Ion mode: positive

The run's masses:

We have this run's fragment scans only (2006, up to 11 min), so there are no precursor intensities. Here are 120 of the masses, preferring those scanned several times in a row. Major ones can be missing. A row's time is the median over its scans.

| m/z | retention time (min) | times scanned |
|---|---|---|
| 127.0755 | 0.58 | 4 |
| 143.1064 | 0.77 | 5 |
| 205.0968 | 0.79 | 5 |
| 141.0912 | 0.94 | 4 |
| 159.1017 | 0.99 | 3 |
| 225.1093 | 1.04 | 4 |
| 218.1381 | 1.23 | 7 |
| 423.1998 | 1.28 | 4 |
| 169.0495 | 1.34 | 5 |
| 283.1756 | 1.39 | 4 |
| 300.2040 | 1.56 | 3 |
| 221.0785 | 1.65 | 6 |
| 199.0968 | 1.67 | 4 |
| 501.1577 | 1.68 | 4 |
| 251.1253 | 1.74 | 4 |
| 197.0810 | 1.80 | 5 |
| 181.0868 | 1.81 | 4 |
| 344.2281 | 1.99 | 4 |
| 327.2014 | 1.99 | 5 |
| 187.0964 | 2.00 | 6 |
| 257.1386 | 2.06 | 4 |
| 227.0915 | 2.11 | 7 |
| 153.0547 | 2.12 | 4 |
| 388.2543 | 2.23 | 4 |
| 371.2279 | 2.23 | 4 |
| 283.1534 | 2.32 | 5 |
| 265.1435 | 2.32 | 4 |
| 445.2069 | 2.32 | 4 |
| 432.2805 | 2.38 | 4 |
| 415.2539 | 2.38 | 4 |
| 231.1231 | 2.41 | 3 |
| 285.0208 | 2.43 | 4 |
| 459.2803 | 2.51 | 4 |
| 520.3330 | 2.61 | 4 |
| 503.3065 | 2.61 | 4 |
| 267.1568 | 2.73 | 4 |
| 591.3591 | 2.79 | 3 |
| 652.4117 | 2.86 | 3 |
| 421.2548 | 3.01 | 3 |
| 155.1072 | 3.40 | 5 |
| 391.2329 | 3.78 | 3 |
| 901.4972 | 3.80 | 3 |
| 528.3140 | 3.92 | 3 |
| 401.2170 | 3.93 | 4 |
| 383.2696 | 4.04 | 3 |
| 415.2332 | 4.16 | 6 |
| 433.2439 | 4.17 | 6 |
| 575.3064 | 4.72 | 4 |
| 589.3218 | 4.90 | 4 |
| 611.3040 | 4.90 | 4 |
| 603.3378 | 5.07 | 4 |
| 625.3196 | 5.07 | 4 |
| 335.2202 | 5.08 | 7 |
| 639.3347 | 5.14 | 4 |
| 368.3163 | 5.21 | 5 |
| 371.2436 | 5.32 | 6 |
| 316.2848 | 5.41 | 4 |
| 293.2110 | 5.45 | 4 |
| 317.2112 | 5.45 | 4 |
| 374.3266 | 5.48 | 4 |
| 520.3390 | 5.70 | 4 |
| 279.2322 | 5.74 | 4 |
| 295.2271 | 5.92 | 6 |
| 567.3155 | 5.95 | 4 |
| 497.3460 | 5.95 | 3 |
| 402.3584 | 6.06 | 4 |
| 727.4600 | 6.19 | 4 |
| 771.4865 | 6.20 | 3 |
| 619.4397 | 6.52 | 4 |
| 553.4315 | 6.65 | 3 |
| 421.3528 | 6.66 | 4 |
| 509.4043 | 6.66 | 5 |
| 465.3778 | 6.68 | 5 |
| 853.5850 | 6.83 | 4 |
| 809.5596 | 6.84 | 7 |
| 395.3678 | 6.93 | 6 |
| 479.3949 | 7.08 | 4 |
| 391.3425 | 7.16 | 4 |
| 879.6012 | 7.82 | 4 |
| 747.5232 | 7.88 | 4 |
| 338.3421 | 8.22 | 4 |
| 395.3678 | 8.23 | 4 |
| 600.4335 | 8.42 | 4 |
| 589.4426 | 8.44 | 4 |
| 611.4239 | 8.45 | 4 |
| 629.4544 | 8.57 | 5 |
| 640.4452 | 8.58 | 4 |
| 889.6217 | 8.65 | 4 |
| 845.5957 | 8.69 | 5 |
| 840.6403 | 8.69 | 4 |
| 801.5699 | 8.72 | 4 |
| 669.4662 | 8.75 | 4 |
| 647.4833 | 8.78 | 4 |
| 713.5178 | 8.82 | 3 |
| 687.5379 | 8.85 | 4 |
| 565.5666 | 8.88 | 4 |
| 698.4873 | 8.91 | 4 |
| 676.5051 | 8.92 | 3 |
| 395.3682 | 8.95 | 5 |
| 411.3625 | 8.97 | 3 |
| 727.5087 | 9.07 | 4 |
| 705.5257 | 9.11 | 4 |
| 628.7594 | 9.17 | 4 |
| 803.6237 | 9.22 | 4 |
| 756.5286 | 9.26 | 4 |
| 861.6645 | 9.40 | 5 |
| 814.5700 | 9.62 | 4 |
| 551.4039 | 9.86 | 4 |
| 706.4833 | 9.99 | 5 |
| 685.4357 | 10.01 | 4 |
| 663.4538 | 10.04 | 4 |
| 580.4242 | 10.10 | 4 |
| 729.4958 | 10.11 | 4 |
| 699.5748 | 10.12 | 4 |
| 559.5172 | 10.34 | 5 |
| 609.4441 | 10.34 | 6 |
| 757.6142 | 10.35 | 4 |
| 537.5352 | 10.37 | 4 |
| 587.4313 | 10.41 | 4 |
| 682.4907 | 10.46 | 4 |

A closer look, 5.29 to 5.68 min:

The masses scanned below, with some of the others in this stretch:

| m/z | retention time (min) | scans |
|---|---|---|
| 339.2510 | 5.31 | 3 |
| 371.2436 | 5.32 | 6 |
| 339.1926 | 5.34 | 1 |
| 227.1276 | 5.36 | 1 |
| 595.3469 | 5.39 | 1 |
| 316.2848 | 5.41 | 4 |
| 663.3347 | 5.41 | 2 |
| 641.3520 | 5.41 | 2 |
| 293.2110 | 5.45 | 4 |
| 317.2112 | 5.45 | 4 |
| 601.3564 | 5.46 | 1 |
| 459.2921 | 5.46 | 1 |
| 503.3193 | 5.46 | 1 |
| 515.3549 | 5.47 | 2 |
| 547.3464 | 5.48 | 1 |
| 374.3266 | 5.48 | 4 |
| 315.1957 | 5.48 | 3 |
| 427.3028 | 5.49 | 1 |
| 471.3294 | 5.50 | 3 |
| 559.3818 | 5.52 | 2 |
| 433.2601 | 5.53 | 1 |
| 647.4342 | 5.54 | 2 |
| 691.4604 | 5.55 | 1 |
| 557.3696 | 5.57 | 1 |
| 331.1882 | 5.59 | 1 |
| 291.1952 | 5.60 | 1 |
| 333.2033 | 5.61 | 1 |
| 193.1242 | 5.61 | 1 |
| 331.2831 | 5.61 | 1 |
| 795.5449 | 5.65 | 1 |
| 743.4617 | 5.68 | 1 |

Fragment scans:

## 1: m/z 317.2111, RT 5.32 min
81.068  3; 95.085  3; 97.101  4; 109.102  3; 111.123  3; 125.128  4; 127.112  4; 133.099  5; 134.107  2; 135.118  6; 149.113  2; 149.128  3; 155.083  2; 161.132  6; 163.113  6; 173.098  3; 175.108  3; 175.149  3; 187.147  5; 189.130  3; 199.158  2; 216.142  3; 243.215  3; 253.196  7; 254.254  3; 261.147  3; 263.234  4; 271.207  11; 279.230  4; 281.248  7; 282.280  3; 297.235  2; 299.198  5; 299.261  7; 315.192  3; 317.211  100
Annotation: Losses from the precursor: CH2O2 to 271.207, CH2O2 + H2O to 253.196. Ion C20H29O3+, likely [M+H]+ of C20H28O3; structure open.

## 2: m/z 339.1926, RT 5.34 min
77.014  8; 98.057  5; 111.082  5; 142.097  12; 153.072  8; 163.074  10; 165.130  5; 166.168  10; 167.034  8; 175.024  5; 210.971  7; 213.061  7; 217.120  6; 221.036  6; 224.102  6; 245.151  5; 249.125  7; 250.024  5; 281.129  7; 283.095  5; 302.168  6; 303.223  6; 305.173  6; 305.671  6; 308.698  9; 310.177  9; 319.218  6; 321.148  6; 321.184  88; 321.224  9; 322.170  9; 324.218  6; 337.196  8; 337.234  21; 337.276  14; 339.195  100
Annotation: Ion C20H28NaO3+, likely [M+Na]+ of C20H28O3; structure open. A better scan would help confirm this.
Ranked candidates for C20H28O3 [M+Na]+: 21% CC(C)(O)c1ccc2c(c1)CCC1C(C)(C(=O)O)CCCC21C; 6% CC(C)c1ccc2c(c1)C(O)CC1C(C)(C(=O)O)CCCC21C; 73% not listed

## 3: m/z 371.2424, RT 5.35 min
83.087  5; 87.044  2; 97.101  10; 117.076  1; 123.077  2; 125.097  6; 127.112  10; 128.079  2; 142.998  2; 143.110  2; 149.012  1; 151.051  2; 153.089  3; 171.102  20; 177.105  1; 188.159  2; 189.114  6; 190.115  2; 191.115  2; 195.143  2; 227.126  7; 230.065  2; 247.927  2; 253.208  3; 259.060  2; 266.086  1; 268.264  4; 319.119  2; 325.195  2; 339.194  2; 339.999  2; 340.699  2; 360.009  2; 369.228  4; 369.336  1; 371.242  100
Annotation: Tentative composition C20H35O6+. A better scan would help confirm this.

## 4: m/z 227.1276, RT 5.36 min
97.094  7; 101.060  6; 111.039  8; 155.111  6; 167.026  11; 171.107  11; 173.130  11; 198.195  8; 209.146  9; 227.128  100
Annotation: Tentative composition C12H19O4+. A better scan would help confirm this.

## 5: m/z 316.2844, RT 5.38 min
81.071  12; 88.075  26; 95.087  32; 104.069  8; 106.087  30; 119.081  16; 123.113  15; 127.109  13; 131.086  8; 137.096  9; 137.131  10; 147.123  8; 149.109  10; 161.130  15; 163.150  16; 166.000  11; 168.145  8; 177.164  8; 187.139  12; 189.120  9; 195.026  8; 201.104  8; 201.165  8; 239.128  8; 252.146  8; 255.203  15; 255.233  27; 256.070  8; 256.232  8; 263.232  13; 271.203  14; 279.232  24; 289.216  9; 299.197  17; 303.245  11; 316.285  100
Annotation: Tentative composition C18H38NO3+. Much of the strong signal is not assigned to this ion.

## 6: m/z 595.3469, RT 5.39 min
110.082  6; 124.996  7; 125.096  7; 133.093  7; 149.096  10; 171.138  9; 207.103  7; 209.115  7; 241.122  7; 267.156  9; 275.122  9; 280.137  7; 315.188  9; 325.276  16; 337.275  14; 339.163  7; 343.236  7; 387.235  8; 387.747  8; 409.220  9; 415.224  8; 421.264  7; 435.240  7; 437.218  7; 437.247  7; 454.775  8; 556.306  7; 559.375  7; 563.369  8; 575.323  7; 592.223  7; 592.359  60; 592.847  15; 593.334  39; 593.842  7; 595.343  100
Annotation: Low-mass fragments fit 171.138 C10H19O2+, 149.096 C10H13O+, 125.096 C8H13O+.

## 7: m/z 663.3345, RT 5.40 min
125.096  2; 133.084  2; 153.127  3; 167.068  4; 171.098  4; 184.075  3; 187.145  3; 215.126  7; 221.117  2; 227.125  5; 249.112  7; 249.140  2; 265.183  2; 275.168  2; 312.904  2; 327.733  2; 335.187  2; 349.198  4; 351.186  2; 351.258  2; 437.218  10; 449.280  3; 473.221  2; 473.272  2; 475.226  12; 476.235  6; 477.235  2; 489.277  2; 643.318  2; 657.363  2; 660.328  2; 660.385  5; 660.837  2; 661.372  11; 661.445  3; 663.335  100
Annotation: Tentative composition C33H52NaO12+. A better scan would help confirm this.

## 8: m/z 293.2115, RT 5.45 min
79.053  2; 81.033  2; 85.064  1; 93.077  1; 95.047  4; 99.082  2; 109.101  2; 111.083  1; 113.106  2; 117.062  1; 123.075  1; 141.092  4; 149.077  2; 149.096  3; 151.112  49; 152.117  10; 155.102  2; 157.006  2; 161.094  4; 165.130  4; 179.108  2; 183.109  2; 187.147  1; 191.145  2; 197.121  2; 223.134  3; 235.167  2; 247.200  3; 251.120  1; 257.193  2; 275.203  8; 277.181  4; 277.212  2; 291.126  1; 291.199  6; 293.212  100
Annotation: Ion C18H29O3+, likely [M+H]+ of C18H28O3; structure open.
Ranked candidates for C18H28O3 [M+H]+: 5% 8-[3-oxo-2-[(E)-pent-2-enyl]cyclopenten-1-yl]octanoic acid, CCC=CCC1=C(CCCCCCCC(=O)O)CCC1=O; 4% C=C(C)C1OOC2(OC1C(C)C)C1CC3CC(C1)CC2C3; 3% CC(O)(C1CCCC1)C12CC3CC(CC(C(=O)O)(C3)C1)C2; 88% not listed

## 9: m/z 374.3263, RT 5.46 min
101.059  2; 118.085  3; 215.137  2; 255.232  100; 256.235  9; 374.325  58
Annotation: Ranked ion formulas (unconfirmed): C21H44NO4+ 0.21.

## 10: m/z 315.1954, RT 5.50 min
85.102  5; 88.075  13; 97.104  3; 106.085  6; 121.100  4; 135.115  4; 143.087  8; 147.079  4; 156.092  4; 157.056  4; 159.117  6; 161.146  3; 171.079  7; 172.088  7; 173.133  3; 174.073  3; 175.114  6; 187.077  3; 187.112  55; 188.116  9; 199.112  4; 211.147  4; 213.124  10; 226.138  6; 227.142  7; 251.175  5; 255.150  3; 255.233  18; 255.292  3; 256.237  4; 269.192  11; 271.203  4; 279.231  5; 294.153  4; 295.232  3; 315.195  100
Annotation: Assigned product ions: 227.142 C16H19O+, 187.112 C13H15O+, 159.117 C12H15+, 143.087 C11H11+. [M+H]+ of C20H26O3; a weak lead is CC(C)c1ccc2c(c1)C(=O)CC1C(C)(C(=O)O)CCCC21C or something close to it.

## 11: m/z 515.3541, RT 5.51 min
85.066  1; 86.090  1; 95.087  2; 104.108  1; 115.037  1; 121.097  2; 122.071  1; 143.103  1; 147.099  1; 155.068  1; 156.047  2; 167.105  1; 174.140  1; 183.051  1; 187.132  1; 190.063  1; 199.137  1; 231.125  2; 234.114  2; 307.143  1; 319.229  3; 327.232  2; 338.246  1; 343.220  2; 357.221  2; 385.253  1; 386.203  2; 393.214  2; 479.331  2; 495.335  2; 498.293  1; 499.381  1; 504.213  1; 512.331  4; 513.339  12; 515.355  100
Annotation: Low-mass fragments fit 122.071 C6H8N3+, 121.097 C4H13N2O2+.

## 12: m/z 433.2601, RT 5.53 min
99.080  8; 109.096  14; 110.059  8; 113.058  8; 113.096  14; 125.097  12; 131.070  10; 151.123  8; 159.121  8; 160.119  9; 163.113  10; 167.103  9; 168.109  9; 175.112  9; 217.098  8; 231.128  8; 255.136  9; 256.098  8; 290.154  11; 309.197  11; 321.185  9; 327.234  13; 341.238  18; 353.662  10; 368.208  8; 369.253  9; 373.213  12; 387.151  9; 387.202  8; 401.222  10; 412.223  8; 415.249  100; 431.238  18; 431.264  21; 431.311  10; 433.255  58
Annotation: Losses from the precursor: H2O to 415.249. Low-mass fragments fit 151.123 C9H15N2+, 131.070 C6H11O3+, 99.080 C6H11O+. Ranked ion formulas (unconfirmed): C26H33N4O2+ 0.26.

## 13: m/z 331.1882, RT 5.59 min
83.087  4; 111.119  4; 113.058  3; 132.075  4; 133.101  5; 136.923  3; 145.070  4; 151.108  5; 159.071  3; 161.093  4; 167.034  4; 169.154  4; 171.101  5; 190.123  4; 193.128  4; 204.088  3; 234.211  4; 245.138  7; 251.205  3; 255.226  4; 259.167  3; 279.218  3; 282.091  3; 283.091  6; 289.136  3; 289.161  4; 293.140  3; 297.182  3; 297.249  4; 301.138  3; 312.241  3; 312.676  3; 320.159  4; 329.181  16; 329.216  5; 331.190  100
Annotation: Assigned product ions: 259.167 C15H24NaO2+, 171.101 C9H15O3+, 167.034 C8H7O4+, 161.093 C9H14NaO+, 133.101 C10H13+, 113.058 C4H10NaO2+. Tentative composition C18H28NaO4+.

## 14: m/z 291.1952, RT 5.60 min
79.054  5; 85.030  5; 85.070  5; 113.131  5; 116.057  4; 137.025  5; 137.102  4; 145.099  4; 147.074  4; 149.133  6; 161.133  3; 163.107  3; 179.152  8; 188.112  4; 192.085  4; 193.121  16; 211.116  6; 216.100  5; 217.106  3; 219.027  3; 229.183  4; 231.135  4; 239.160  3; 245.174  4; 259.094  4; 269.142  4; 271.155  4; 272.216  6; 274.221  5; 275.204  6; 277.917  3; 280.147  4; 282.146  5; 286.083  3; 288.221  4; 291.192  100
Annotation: Low-mass fragments fit 149.133 C11H17+, 79.054 C6H7+.

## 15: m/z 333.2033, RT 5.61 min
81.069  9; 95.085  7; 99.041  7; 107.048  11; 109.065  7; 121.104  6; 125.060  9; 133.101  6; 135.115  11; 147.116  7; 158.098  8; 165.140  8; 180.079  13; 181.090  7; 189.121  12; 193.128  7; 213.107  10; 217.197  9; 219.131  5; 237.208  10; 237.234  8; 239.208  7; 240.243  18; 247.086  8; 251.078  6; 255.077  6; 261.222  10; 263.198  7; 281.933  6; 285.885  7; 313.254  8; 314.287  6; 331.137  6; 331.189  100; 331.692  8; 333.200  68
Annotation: Low-mass fragments fit 133.101 C10H13+, 125.060 C7H9O2+, 109.065 C7H9O+.

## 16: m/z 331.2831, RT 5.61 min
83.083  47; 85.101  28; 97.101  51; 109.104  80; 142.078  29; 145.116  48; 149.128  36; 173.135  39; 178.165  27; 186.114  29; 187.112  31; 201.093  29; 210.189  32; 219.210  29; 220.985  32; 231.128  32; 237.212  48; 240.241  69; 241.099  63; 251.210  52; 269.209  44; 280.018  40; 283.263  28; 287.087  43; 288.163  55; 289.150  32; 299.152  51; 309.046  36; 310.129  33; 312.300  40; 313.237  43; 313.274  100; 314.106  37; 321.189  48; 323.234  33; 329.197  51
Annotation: Tentative composition C19H39O4+. A better scan would help confirm this.

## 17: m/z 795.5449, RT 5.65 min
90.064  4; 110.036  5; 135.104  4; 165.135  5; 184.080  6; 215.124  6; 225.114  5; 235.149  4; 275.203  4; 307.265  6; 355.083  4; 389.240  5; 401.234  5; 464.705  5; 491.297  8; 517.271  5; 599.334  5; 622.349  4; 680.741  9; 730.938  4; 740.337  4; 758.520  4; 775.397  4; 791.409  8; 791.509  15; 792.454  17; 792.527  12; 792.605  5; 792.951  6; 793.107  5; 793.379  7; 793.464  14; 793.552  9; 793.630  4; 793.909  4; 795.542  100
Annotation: Tentative composition C39H80NaO14+. This ion alone may not settle the call.

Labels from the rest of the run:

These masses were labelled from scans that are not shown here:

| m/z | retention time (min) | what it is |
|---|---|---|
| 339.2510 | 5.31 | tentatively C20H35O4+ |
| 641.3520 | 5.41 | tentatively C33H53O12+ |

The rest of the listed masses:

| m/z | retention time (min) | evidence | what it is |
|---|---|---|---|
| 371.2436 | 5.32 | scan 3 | tentatively C20H35O6+ |
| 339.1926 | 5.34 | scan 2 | probably C20H28O3 [M+Na]+ |
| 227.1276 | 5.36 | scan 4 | tentatively C12H19O4+ |
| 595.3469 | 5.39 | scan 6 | not assigned |
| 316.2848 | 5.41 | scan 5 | tentatively C18H38NO3+ (the spectrum may be mixed) |
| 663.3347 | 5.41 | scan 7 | tentatively C33H52NaO12+ |
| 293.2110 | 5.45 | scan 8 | probably C18H28O3 [M+H]+ |
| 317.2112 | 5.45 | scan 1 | probably C20H28O3 [M+H]+ |
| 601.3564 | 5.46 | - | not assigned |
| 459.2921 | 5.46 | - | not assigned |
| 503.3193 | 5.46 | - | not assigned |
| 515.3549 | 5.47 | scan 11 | not assigned |
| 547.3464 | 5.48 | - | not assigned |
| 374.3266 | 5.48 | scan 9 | not assigned |
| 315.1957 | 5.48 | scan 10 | tentatively CC(C)c1ccc2c(c1)C(=O)CC1C(C)(C(=O)O)CCCC21C or an isomer, C20H26O3 [M+H]+ |
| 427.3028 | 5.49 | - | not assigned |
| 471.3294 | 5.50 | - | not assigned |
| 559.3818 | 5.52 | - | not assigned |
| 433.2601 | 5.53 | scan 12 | not assigned |
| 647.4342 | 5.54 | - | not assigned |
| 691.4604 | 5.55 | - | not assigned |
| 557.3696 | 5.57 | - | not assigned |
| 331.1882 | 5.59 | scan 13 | tentatively C18H28NaO4+ |
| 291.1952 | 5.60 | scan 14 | not assigned |
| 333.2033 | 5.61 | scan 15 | not assigned |
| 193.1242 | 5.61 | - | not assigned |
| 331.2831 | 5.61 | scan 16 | tentatively C19H39O4+ |
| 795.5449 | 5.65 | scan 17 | tentatively C39H80NaO14+ |
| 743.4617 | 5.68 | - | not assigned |